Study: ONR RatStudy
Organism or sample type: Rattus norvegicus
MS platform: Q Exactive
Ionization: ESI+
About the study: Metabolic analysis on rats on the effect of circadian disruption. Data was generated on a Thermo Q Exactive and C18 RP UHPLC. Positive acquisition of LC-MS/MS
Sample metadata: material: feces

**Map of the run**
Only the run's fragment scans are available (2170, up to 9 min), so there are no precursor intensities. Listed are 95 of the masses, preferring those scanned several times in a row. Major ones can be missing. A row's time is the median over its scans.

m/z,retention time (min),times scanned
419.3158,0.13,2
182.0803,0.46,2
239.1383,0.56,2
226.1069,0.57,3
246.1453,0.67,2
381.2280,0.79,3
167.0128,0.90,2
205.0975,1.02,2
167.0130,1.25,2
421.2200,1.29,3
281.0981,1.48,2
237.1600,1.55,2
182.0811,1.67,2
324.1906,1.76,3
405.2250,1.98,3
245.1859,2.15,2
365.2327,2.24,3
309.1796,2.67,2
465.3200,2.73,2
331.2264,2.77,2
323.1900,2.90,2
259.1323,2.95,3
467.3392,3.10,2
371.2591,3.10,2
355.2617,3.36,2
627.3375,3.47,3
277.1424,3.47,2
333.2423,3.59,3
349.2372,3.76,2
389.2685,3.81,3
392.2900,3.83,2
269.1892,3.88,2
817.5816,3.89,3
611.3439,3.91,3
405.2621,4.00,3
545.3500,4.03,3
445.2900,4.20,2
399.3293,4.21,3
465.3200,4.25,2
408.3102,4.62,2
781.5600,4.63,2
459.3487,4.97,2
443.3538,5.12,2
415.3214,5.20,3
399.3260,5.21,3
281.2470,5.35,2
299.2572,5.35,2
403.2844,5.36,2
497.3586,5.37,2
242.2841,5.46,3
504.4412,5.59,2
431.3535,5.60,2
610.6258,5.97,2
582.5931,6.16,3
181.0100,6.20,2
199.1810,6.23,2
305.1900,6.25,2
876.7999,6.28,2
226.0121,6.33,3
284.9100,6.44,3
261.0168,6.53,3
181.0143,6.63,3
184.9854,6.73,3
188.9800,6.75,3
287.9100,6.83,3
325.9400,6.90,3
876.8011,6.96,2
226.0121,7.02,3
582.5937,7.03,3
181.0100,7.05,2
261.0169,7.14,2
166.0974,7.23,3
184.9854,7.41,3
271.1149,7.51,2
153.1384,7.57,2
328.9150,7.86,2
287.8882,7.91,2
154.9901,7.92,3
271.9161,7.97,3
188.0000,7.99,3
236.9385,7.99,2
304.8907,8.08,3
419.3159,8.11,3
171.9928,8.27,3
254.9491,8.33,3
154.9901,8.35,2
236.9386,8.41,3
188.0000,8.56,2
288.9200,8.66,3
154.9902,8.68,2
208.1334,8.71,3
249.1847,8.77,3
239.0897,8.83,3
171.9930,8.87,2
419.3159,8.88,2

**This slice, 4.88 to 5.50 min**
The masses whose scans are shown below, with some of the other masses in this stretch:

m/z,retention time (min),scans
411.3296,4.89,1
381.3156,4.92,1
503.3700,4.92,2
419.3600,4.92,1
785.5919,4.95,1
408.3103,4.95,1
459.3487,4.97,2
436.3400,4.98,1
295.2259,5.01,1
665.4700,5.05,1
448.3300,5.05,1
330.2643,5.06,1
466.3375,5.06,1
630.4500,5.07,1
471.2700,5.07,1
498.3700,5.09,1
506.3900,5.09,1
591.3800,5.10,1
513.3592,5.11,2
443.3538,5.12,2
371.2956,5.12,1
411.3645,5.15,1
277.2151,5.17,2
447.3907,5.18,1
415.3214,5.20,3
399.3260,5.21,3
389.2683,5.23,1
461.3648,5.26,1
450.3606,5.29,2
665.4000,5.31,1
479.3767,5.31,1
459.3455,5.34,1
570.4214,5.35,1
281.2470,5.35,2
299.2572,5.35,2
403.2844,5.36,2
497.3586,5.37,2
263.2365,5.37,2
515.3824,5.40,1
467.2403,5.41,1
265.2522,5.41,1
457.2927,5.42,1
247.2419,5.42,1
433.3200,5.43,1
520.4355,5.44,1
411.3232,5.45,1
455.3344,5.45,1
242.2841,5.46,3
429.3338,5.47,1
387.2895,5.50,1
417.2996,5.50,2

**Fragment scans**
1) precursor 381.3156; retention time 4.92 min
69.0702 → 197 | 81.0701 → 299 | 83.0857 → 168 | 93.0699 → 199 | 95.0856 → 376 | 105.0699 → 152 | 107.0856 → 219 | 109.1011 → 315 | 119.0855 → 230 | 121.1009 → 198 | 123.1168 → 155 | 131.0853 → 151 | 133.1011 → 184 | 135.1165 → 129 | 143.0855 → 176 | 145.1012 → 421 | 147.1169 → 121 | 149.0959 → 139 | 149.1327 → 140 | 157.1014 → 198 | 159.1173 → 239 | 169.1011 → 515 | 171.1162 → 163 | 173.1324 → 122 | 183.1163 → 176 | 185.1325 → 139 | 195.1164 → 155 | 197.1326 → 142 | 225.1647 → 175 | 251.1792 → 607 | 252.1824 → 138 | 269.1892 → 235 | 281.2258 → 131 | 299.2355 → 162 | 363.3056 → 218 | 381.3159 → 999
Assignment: The ion is C27H41O+. (p = 1.00). Class: Steroids and steroid derivatives.
Annotated peaks: 381.3159: C27H41O+ precursor; 363.3056: C27H39+; 299.2355: C21H31O+; 281.2258: C21H29+; 269.1892: C19H25O+; 251.1792: C19H23+; 225.1647: C17H21+; 197.1326: C15H17+; 195.1164: C15H15+; 185.1325: C14H17+; 183.1163: C14H15+; 173.1324: C13H17+; 171.1162: C13H15+; 169.1011: C13H13+; 159.1173: C12H15+; 157.1014: C12H13+; 149.1327: C11H17+; 149.0959: C10H13O+; 147.1169: C11H15+; 145.1012: C11H13+; 143.0855: C11H11+; 135.1165: C10H15+; 131.0853: C10H11+; 123.1168: C9H15+; 119.0855: C9H11+; 109.1011: C8H13+; 107.0856: C8H11+; 105.0699: C8H9+; 95.0856: C7H11+; 93.0699: C7H9+; 83.0857: C6H11+; 81.0701: C6H9+; 69.0702: C5H9+

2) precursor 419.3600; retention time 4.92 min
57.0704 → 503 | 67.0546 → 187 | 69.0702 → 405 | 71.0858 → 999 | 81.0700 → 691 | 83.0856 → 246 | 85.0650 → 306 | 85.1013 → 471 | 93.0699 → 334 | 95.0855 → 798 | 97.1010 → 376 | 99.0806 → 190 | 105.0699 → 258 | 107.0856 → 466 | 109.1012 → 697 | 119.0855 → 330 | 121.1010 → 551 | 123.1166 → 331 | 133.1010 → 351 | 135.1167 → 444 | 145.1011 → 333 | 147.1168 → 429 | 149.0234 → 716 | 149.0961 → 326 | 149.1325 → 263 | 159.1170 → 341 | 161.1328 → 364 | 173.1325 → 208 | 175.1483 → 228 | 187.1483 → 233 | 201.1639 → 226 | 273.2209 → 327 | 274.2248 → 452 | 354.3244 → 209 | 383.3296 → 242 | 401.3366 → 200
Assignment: Small ions: 173.1325 C13H17+, 161.1328 C12H17+, 159.1170 C12H15+, 149.1325 C11H17+, 147.1168 C11H15+, 145.1011 C11H13+, 135.1167 C10H15+, 123.1166 C9H15+, 119.0855 C9H11+, 109.1012 C8H13+, 107.0856 C8H11+, 105.0699 C8H9+, 97.1010 C7H13+, 95.0855 C7H11+, 93.0699 C7H9+, 85.1013 C6H13+, 83.0856 C6H11+, 81.0700 C6H9+, 71.0858 C5H11+, 69.0702 C5H9+, 67.0546 C5H7+, 57.0704 C4H9+.

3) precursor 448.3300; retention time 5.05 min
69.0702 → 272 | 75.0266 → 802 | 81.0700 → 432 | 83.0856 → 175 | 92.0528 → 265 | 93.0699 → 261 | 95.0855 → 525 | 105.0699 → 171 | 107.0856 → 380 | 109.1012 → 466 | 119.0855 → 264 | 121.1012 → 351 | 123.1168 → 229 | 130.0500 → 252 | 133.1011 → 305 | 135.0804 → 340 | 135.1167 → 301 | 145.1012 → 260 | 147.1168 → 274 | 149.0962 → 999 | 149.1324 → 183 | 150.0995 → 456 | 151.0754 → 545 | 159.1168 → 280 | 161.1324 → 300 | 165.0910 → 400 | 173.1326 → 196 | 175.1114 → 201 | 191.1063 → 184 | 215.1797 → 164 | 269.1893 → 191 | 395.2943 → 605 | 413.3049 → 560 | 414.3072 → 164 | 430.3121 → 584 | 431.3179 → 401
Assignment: Tentative composition C23H46NO7+. A better scan would help confirm this. (p = 0.64).
Annotated peaks: 215.1797: C16H23+; 191.1063: C12H15O2+; 175.1114: C12H15O+; 173.1326: C13H17+; 165.0910: C10H13O2+; 161.1324: C12H17+; 159.1168: C12H15+; 151.0754: C9H11O2+; 149.1324: C11H17+; 149.0962: C10H13O+; 147.1168: C11H15+; 145.1012: C11H13+; 135.1167: C10H15+; 135.0804: C9H11O+; 130.0500: C5H8NO3+; 123.1168: C9H15+; 119.0855: C9H11+; 109.1012: C8H13+; 107.0856: C8H11+; 105.0699: C8H9+; 95.0855: C7H11+; 93.0699: C7H9+; 83.0856: C6H11+; 81.0700: C6H9+; 69.0702: C5H9+

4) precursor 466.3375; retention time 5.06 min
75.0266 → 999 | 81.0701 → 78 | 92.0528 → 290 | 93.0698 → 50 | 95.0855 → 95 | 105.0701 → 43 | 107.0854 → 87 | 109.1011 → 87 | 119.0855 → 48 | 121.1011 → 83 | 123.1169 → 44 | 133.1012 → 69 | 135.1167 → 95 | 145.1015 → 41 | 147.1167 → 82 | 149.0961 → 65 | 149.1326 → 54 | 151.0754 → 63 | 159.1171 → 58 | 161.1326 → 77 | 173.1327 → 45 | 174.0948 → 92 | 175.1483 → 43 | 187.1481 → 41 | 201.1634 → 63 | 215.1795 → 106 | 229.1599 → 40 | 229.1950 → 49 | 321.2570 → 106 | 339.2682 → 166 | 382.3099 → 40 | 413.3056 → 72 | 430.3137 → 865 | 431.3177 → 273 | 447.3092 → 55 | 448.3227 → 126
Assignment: Ion C27H48NO3S+, likely [M+H]+ of C27H47NO3S; structure open. (p = 0.83). Class: Steroids and steroid derivatives.
Annotated peaks: 448.3227: C27H46NO2S+; 430.3137: C27H44NOS+; 413.3056: C24H45O3S+; 382.3099: C26H40NO+; 339.2682: C24H35O+; 321.2570: C24H33+; 229.1950: C17H25+; 215.1795: C16H23+; 201.1634: C15H21+; 187.1481: C14H19+; 175.1483: C13H19+; 174.0948: C8H16NOS+; 173.1327: C13H17+; 161.1326: C12H17+; 159.1171: C12H15+; 151.0754: C9H11O2+; 149.1326: C11H17+; 149.0961: C10H13O+; 147.1167: C11H15+; 145.1015: C11H13+; 135.1167: C10H15+; 123.1169: C9H15+; 119.0855: C9H11+; 109.1011: C8H13+; 107.0854: C8H11+; 105.0701: C8H9+; 95.0855: C7H11+; 93.0698: C7H9+; 92.0528: C3H10NS+; 81.0701: C6H9+; 75.0266: C3H7S+
Structure candidates for C27H47NO3S [M+H]+, most likely first: CSCCNC(=O)CCC(C)C1CCC2C3CCC4CC(O)CCC4(C)C3CC(O)C12C, p=16%; CSCCNC(=O)CCC(C)C1CCC2C3C(O)CC4CC(O)CCC4(C)C3CCC12C, p=11%; CSCCNC(=O)CCC(C)C1CCC2C3CC(O)C4CC(O)CCC4(C)C3CCC12C (in silico), p=3%; something else, p=70%

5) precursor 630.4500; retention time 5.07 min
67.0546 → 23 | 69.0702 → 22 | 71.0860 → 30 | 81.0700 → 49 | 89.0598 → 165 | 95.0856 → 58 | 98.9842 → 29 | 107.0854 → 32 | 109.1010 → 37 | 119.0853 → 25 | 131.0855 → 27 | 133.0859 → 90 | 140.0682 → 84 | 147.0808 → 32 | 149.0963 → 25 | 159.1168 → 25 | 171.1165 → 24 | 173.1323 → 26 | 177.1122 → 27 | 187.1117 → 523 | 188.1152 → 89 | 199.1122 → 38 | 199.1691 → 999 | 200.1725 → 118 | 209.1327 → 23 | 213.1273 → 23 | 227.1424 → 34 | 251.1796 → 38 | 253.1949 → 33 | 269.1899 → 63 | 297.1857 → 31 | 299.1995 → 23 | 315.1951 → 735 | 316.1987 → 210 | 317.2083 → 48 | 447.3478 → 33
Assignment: Small ions: 95.0856 C7H11+, 89.0598 C4H9O2+. Often a marker: 89.0598 (polyethylene glycol unit); isomers are possible.

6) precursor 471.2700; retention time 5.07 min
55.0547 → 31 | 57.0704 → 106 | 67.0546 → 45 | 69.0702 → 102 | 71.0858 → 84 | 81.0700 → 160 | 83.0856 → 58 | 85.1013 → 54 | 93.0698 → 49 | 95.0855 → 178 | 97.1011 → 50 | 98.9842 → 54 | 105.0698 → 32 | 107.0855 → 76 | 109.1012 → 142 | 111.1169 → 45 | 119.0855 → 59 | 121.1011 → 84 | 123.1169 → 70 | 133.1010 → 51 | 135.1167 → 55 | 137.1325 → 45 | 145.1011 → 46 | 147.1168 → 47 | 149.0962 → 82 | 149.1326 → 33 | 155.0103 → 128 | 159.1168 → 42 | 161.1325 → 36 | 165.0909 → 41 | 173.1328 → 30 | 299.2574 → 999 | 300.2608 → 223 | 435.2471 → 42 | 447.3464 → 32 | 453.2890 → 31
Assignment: Likely the lipid LPG 15:0 (C21H43O9P, [M+H]+). (p = 0.89).
Annotated peaks: 299.2574: C18H35O3+; 165.0909: C10H13O2+; 159.1168: C12H15+; 155.0103: C3H8O5P+; 149.0962: C10H13O+; 147.1168: C11H15+; 145.1011: C11H13+; 137.1325: C10H17+; 135.1167: C10H15+; 123.1169: C9H15+; 119.0855: C9H11+; 111.1169: C8H15+; 109.1012: C8H13+; 107.0855: C8H11+; 98.9842: H4O4P+; 97.1011: C7H13+; 95.0855: C7H11+; 93.0698: C7H9+; 85.1013: C6H13+; 83.0856: C6H11+; 81.0700: C6H9+; 71.0858: C5H11+; 69.0702: C5H9+; 67.0546: C5H7+; 57.0704: C4H9+

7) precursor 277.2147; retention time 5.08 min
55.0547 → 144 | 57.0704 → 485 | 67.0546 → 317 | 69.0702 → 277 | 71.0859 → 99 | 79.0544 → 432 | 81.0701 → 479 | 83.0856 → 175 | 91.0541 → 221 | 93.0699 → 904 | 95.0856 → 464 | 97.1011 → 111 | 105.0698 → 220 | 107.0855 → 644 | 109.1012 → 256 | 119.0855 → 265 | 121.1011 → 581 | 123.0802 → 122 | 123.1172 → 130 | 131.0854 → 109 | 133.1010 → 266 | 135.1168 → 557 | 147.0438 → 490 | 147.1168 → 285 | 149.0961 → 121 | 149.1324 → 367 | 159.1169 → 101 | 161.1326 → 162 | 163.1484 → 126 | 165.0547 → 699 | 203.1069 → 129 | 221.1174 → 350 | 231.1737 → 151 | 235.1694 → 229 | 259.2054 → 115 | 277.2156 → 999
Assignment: Tentative composition C16H30NaO2+. This ion alone may not settle the call. (p = 0.85).
Annotated peaks: 277.2156: C16H30NaO2+ precursor; 231.1737: C14H24NaO+; 163.1484: C12H19+; 149.1324: C11H17+; 147.1168: C11H15+; 135.1168: C10H15+; 123.1172: C9H15+; 123.0802: C8H11O+; 119.0855: C9H11+; 109.1012: C8H13+; 107.0855: C8H11+; 105.0698: C8H9+; 97.1011: C7H13+; 95.0856: C7H11+; 93.0699: C7H9+; 91.0541: C7H7+; 83.0856: C6H11+; 81.0701: C6H9+; 79.0544: C6H7+; 71.0859: C5H11+; 69.0702: C5H9+; 67.0546: C5H7+; 57.0704: C4H9+; 55.0547: C4H7+

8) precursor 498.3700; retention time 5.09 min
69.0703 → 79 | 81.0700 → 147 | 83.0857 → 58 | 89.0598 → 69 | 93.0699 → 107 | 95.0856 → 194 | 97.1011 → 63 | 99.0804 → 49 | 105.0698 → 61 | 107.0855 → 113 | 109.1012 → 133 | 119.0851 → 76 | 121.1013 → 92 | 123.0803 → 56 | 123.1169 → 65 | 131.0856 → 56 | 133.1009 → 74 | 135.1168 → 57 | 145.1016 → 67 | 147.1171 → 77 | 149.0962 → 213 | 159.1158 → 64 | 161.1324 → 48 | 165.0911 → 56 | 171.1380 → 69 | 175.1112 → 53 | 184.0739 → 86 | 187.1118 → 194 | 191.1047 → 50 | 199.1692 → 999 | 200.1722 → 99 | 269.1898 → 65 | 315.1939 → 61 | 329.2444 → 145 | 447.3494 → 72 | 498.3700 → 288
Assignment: Small ions: 147.1171 C11H15+, 145.1016 C11H13+, 135.1168 C10H15+, 131.0856 C10H11+, 123.1169 C9H15+, 119.0851 C9H11+, 109.1012 C8H13+, 107.0855 C8H11+, 105.0698 C8H9+, 97.1011 C7H13+, 95.0856 C7H11+, 93.0699 C7H9+, 89.0598 C4H9O2+, 83.0857 C6H11+, 81.0700 C6H9+, 69.0703 C5H9+. Candidate ion formulas, none certain: C28H53NO4P+, score 0.16.

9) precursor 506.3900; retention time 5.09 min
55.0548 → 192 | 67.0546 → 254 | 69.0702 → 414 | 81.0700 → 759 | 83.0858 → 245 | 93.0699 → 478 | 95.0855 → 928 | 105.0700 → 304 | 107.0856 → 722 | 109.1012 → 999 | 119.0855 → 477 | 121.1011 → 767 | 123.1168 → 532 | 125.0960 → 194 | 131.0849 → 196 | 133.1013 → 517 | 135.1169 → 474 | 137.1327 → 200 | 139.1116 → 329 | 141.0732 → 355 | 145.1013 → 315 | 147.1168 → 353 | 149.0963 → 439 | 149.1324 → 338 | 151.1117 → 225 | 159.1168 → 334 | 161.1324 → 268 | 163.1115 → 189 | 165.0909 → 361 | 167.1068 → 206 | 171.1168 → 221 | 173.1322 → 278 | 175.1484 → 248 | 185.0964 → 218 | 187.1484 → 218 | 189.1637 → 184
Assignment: Small ions: 173.1322 C13H17+, 171.1168 C13H15+, 161.1324 C12H17+, 159.1168 C12H15+, 149.1324 C11H17+, 147.1168 C11H15+, 145.1013 C11H13+, 137.1327 C10H17+, 135.1169 C10H15+, 123.1168 C9H15+, 119.0855 C9H11+, 109.1012 C8H13+, 107.0856 C8H11+, 105.0700 C8H9+, 95.0855 C7H11+, 93.0699 C7H9+, 83.0858 C6H11+, 81.0700 C6H9+, 69.0702 C5H9+, 67.0546 C5H7+, 55.0548 C4H7+.

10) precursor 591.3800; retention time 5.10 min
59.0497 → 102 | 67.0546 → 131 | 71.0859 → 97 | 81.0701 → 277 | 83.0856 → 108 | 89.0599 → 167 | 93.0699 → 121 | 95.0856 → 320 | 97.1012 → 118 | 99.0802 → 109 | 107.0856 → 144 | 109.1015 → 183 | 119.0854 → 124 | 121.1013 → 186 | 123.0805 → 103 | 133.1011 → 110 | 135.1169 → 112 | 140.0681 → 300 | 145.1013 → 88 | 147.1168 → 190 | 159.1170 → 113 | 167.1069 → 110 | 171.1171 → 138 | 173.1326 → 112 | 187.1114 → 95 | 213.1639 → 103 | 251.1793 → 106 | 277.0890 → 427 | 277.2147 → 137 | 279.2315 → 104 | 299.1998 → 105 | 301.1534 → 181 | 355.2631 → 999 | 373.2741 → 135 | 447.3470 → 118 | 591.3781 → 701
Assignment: Small ions: 173.1326 C13H17+, 171.1171 C13H15+, 159.1170 C12H15+, 147.1168 C11H15+, 145.1013 C11H13+, 135.1169 C10H15+, 119.0854 C9H11+, 109.1015 C8H13+, 107.0856 C8H11+, 97.1012 C7H13+, 95.0856 C7H11+, 93.0699 C7H9+, 89.0599 C4H9O2+, 83.0856 C6H11+, 81.0701 C6H9+, 71.0859 C5H11+, 67.0546 C5H7+, 59.0497 C3H7O+. Often a marker: 89.0599 (polyethylene glycol unit); isomers are possible.

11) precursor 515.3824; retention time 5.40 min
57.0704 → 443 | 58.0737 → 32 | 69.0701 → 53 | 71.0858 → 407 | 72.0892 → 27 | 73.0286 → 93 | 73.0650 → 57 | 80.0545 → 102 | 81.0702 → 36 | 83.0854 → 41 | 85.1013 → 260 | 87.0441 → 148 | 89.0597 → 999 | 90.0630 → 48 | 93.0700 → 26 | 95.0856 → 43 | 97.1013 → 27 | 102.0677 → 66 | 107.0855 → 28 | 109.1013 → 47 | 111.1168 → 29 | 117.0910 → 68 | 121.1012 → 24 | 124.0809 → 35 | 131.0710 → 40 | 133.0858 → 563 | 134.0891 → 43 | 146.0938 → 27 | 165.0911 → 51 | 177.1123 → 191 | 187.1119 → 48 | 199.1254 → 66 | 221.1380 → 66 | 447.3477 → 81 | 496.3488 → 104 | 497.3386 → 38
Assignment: Small ions: 89.0597 C4H9O2+, 87.0441 C4H7O2+, 85.1013 C6H13+, 73.0286 C3H5O2+, 71.0858 C5H11+, 69.0701 C5H9+, 57.0704 C4H9+. Often a marker: 89.0597 (polyethylene glycol unit); isomers are possible.

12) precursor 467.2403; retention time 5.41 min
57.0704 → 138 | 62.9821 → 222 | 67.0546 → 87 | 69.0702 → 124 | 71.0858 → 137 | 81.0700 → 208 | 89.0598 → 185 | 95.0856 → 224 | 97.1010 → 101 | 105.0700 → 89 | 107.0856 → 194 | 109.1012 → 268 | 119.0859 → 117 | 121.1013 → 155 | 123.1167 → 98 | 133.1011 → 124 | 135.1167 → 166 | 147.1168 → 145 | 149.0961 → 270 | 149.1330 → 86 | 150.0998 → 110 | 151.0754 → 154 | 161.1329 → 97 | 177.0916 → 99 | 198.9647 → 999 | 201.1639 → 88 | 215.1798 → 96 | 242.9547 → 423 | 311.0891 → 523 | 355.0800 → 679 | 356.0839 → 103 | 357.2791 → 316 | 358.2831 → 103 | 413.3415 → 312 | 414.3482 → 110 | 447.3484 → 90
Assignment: Small ions: 161.1329 C12H17+, 149.1330 C11H17+, 147.1168 C11H15+, 135.1167 C10H15+, 123.1167 C9H15+, 119.0859 C9H11+, 109.1012 C8H13+, 107.0856 C8H11+, 105.0700 C8H9+, 97.1010 C7H13+, 95.0856 C7H11+, 89.0598 C4H9O2+, 81.0700 C6H9+, 71.0858 C5H11+, 69.0702 C5H9+, 67.0546 C5H7+, 57.0704 C4H9+. Often a marker: 89.0598 (polyethylene glycol unit); isomers are possible.

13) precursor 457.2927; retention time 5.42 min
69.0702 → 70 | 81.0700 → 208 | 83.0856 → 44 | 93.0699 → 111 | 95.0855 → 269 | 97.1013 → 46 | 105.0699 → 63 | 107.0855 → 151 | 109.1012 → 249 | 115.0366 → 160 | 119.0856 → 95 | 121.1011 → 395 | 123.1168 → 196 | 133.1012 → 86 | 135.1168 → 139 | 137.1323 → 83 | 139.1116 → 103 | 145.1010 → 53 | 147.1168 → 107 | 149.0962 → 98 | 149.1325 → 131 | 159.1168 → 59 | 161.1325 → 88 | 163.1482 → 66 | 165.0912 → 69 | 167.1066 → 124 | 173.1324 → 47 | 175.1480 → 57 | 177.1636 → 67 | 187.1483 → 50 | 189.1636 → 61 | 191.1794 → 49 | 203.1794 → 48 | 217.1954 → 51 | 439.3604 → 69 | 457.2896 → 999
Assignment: Small ions: 173.1324 C13H17+, 163.1482 C12H19+, 161.1325 C12H17+, 159.1168 C12H15+, 149.1325 C11H17+, 147.1168 C11H15+, 145.1010 C11H13+, 137.1323 C10H17+, 135.1168 C10H15+, 123.1168 C9H15+, 119.0856 C9H11+, 109.1012 C8H13+, 107.0855 C8H11+, 105.0699 C8H9+, 97.1013 C7H13+, 95.0855 C7H11+, 93.0699 C7H9+, 83.0856 C6H11+, 81.0700 C6H9+, 69.0702 C5H9+. Candidate ion formulas, none certain: C28H41O5+, score 0.21.

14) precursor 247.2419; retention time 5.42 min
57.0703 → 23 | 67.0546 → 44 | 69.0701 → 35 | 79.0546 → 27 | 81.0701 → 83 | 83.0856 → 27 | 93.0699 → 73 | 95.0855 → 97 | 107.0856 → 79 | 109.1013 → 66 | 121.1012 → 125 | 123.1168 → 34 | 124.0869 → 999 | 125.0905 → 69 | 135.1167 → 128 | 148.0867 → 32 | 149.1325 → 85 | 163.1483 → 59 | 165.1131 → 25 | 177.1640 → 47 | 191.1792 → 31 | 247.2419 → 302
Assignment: The ion is C18H31+. Some main peaks are unassigned, so the spectrum may be mixed.

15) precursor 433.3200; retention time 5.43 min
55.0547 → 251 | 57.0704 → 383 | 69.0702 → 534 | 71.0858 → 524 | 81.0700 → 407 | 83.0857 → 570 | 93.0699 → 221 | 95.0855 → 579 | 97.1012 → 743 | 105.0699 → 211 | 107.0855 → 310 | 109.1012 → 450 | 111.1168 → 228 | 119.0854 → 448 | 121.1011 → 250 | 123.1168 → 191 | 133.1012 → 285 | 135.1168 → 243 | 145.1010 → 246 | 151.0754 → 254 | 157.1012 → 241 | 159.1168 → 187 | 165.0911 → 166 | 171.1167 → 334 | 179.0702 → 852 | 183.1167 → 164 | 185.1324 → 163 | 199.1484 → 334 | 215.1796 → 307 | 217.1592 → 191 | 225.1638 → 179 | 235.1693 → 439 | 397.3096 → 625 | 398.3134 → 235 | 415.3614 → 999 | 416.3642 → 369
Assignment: Small ions: 171.1167 C13H15+, 159.1168 C12H15+, 157.1012 C12H13+, 145.1010 C11H13+, 135.1168 C10H15+, 123.1168 C9H15+, 119.0854 C9H11+, 111.1168 C8H15+, 109.1012 C8H13+, 107.0855 C8H11+, 105.0699 C8H9+, 97.1012 C7H13+, 95.0855 C7H11+, 93.0699 C7H9+, 83.0857 C6H11+, 81.0700 C6H9+, 71.0858 C5H11+, 69.0702 C5H9+, 57.0704 C4H9+, 55.0547 C4H7+.

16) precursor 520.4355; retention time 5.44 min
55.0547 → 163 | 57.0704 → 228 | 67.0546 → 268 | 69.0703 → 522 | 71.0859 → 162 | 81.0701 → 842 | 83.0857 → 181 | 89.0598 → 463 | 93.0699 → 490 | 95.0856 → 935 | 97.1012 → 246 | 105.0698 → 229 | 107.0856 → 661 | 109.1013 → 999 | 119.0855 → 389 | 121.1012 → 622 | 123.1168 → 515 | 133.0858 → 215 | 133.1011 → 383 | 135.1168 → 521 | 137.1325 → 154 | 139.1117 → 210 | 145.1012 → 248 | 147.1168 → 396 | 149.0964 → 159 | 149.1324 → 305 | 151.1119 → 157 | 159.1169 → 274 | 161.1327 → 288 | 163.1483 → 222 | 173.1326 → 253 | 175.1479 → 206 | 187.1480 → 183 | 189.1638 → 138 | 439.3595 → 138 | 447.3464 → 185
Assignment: Tentative composition C32H58NO4+. A better scan would help confirm this. (p = 0.72).
Annotated peaks: 447.3464: C28H47O4+; 439.3595: C30H47O2+; 189.1638: C14H21+; 187.1480: C14H19+; 175.1479: C13H19+; 173.1326: C13H17+; 163.1483: C12H19+; 161.1327: C12H17+; 159.1169: C12H15+; 151.1119: C10H15O+; 149.1324: C11H17+; 149.0964: C10H13O+; 147.1168: C11H15+; 145.1012: C11H13+; 139.1117: C9H15O+; 137.1325: C10H17+; 135.1168: C10H15+; 123.1168: C9H15+; 119.0855: C9H11+; 109.1013: C8H13+; 107.0856: C8H11+; 105.0698: C8H9+; 97.1012: C7H13+; 95.0856: C7H11+; 93.0699: C7H9+; 83.0857: C6H11+; 81.0701: C6H9+; 71.0859: C5H11+; 69.0703: C5H9+; 67.0546: C5H7+; 57.0704: C4H9+; 55.0547: C4H7+

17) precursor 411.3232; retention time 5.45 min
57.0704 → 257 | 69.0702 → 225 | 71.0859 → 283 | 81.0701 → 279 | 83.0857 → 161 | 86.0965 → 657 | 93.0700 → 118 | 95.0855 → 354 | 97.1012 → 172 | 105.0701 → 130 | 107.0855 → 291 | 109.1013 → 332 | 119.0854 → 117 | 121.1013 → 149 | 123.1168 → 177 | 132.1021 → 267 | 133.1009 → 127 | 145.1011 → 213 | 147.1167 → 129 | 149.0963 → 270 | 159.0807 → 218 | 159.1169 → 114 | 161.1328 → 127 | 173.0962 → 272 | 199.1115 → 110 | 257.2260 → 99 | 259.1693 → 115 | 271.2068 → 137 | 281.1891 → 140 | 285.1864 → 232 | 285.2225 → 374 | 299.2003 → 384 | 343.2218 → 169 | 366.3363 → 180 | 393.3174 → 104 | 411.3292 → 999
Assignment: Small ions: 161.1328 C12H17+, 159.1169 C12H15+, 147.1167 C11H15+, 145.1011 C11H13+, 123.1168 C9H15+, 119.0854 C9H11+, 109.1013 C8H13+, 107.0855 C8H11+, 105.0701 C8H9+, 97.1012 C7H13+, 95.0855 C7H11+, 93.0700 C7H9+, 86.0965 C5H12N+, 83.0857 C6H11+, 81.0701 C6H9+, 71.0859 C5H11+, 69.0702 C5H9+, 57.0704 C4H9+. Often a marker: 86.0965 (leucine or isoleucine immonium); isomers are possible. Candidate ion formulas, none certain: C23H43N2O4+, score 0.08.

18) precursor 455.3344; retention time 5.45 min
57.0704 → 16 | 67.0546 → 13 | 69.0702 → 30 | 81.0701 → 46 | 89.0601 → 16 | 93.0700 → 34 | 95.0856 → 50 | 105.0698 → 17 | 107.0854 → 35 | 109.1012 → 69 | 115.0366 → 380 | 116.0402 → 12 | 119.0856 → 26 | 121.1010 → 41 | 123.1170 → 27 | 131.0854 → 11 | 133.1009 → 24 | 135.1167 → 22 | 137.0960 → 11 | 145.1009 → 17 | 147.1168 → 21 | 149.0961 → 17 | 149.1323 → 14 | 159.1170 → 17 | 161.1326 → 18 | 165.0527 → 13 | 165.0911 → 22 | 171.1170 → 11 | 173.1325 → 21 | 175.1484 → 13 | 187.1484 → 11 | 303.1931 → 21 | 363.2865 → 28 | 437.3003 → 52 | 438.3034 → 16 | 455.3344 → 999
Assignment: Tentative composition C24H48NaO6+. A better scan would help confirm this. (p = 0.69).
Annotated peaks: 455.3344: C24H48NaO6+ precursor; 363.2865: C21H40NaO3+; 173.1325: C13H17+; 165.0911: C10H13O2+; 161.1326: C12H17+; 159.1170: C12H15+; 149.0961: C10H13O+; 147.1168: C11H15+; 145.1009: C11H13+; 135.1167: C10H15+; 123.1170: C9H15+; 119.0856: C9H11+; 115.0366: C3H8NaO3+; 109.1012: C8H13+; 107.0854: C8H11+; 105.0698: C8H9+; 95.0856: C7H11+; 93.0700: C7H9+; 81.0701: C6H9+; 69.0702: C5H9+; 57.0704: C4H9+

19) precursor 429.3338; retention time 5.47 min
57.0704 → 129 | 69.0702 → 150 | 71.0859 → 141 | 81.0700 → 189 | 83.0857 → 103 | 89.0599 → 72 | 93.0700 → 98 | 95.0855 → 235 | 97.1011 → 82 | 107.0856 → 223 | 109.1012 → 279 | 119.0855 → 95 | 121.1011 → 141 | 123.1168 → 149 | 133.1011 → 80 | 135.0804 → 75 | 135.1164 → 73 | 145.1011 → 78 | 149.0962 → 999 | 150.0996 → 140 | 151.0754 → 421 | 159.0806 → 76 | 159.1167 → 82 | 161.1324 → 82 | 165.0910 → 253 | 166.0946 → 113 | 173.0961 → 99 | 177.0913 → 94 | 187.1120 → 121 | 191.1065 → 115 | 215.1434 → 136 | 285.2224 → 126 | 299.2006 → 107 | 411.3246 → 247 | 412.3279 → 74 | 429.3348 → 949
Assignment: Tentative composition C28H45O3+. (p = 0.55).
Annotated peaks: 429.3348: C28H45O3+ precursor; 411.3246: C28H43O2+; 299.2006: C20H27O2+; 285.2224: C20H29O+; 215.1434: C15H19O+; 191.1065: C12H15O2+; 187.1120: C13H15O+; 177.0913: C11H13O2+; 173.0961: C12H13O+; 165.0910: C10H13O2+; 161.1324: C12H17+; 159.1167: C12H15+; 159.0806: C11H11O+; 151.0754: C9H11O2+; 149.0962: C10H13O+; 145.1011: C11H13+; 135.1164: C10H15+; 135.0804: C9H11O+; 123.1168: C9H15+; 119.0855: C9H11+; 109.1012: C8H13+; 107.0856: C8H11+; 97.1011: C7H13+; 95.0855: C7H11+; 93.0700: C7H9+; 83.0857: C6H11+; 81.0700: C6H9+; 71.0859: C5H11+; 69.0702: C5H9+; 57.0704: C4H9+

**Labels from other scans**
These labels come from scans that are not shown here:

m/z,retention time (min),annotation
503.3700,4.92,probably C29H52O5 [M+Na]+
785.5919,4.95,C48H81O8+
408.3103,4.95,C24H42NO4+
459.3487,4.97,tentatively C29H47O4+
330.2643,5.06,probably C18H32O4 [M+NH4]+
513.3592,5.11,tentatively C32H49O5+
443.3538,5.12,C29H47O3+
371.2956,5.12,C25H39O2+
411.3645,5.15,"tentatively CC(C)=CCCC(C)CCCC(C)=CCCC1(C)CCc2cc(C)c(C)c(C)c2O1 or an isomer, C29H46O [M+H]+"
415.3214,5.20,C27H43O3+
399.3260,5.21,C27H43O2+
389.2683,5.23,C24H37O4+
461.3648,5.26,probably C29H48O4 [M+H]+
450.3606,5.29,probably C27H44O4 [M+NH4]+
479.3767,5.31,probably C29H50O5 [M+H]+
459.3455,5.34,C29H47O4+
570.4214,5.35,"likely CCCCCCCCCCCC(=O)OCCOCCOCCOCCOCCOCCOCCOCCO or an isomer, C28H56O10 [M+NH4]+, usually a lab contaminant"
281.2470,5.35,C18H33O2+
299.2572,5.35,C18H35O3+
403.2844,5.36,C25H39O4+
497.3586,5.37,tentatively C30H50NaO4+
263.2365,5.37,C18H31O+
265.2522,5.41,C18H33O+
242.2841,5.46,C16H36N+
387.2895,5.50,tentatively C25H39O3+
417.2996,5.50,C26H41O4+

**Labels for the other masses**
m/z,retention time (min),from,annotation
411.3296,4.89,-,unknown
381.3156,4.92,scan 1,C27H41O+
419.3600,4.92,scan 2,unknown
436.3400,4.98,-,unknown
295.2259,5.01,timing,probably [M+H-H2O]+ of the molecule that gives 330.2643 (C18H32O4)
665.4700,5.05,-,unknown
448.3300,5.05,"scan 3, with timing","tentatively C23H46NO7+, though it may just be [M+H-H2O]+ of the molecule that gives 466.3375 (C27H47NO3S)"
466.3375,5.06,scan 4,probably C27H47NO3S [M+H]+
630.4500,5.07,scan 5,unknown
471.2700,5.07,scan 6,"likely LPG 15:0, C21H43O9P [M+H]+"
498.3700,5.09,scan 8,unknown
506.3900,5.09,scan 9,unknown
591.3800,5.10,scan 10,unknown
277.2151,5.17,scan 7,tentatively C16H30NaO2+
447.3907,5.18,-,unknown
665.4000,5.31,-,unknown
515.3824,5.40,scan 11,unknown
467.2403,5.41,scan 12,unknown
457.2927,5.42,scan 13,unknown
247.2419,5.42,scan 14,probably C18H31+ (the spectrum may be mixed)
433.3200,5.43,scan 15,unknown
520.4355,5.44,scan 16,tentatively C32H58NO4+
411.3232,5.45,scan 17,unknown
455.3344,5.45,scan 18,tentatively C24H48NaO6+
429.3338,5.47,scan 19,tentatively C28H45O3+

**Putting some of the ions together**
- At 5.06 min, 2 masses probably come from one molecule, C18H32O4: 330.2643 [M+NH4]+ and 295.2259 [M+H-H2O]+.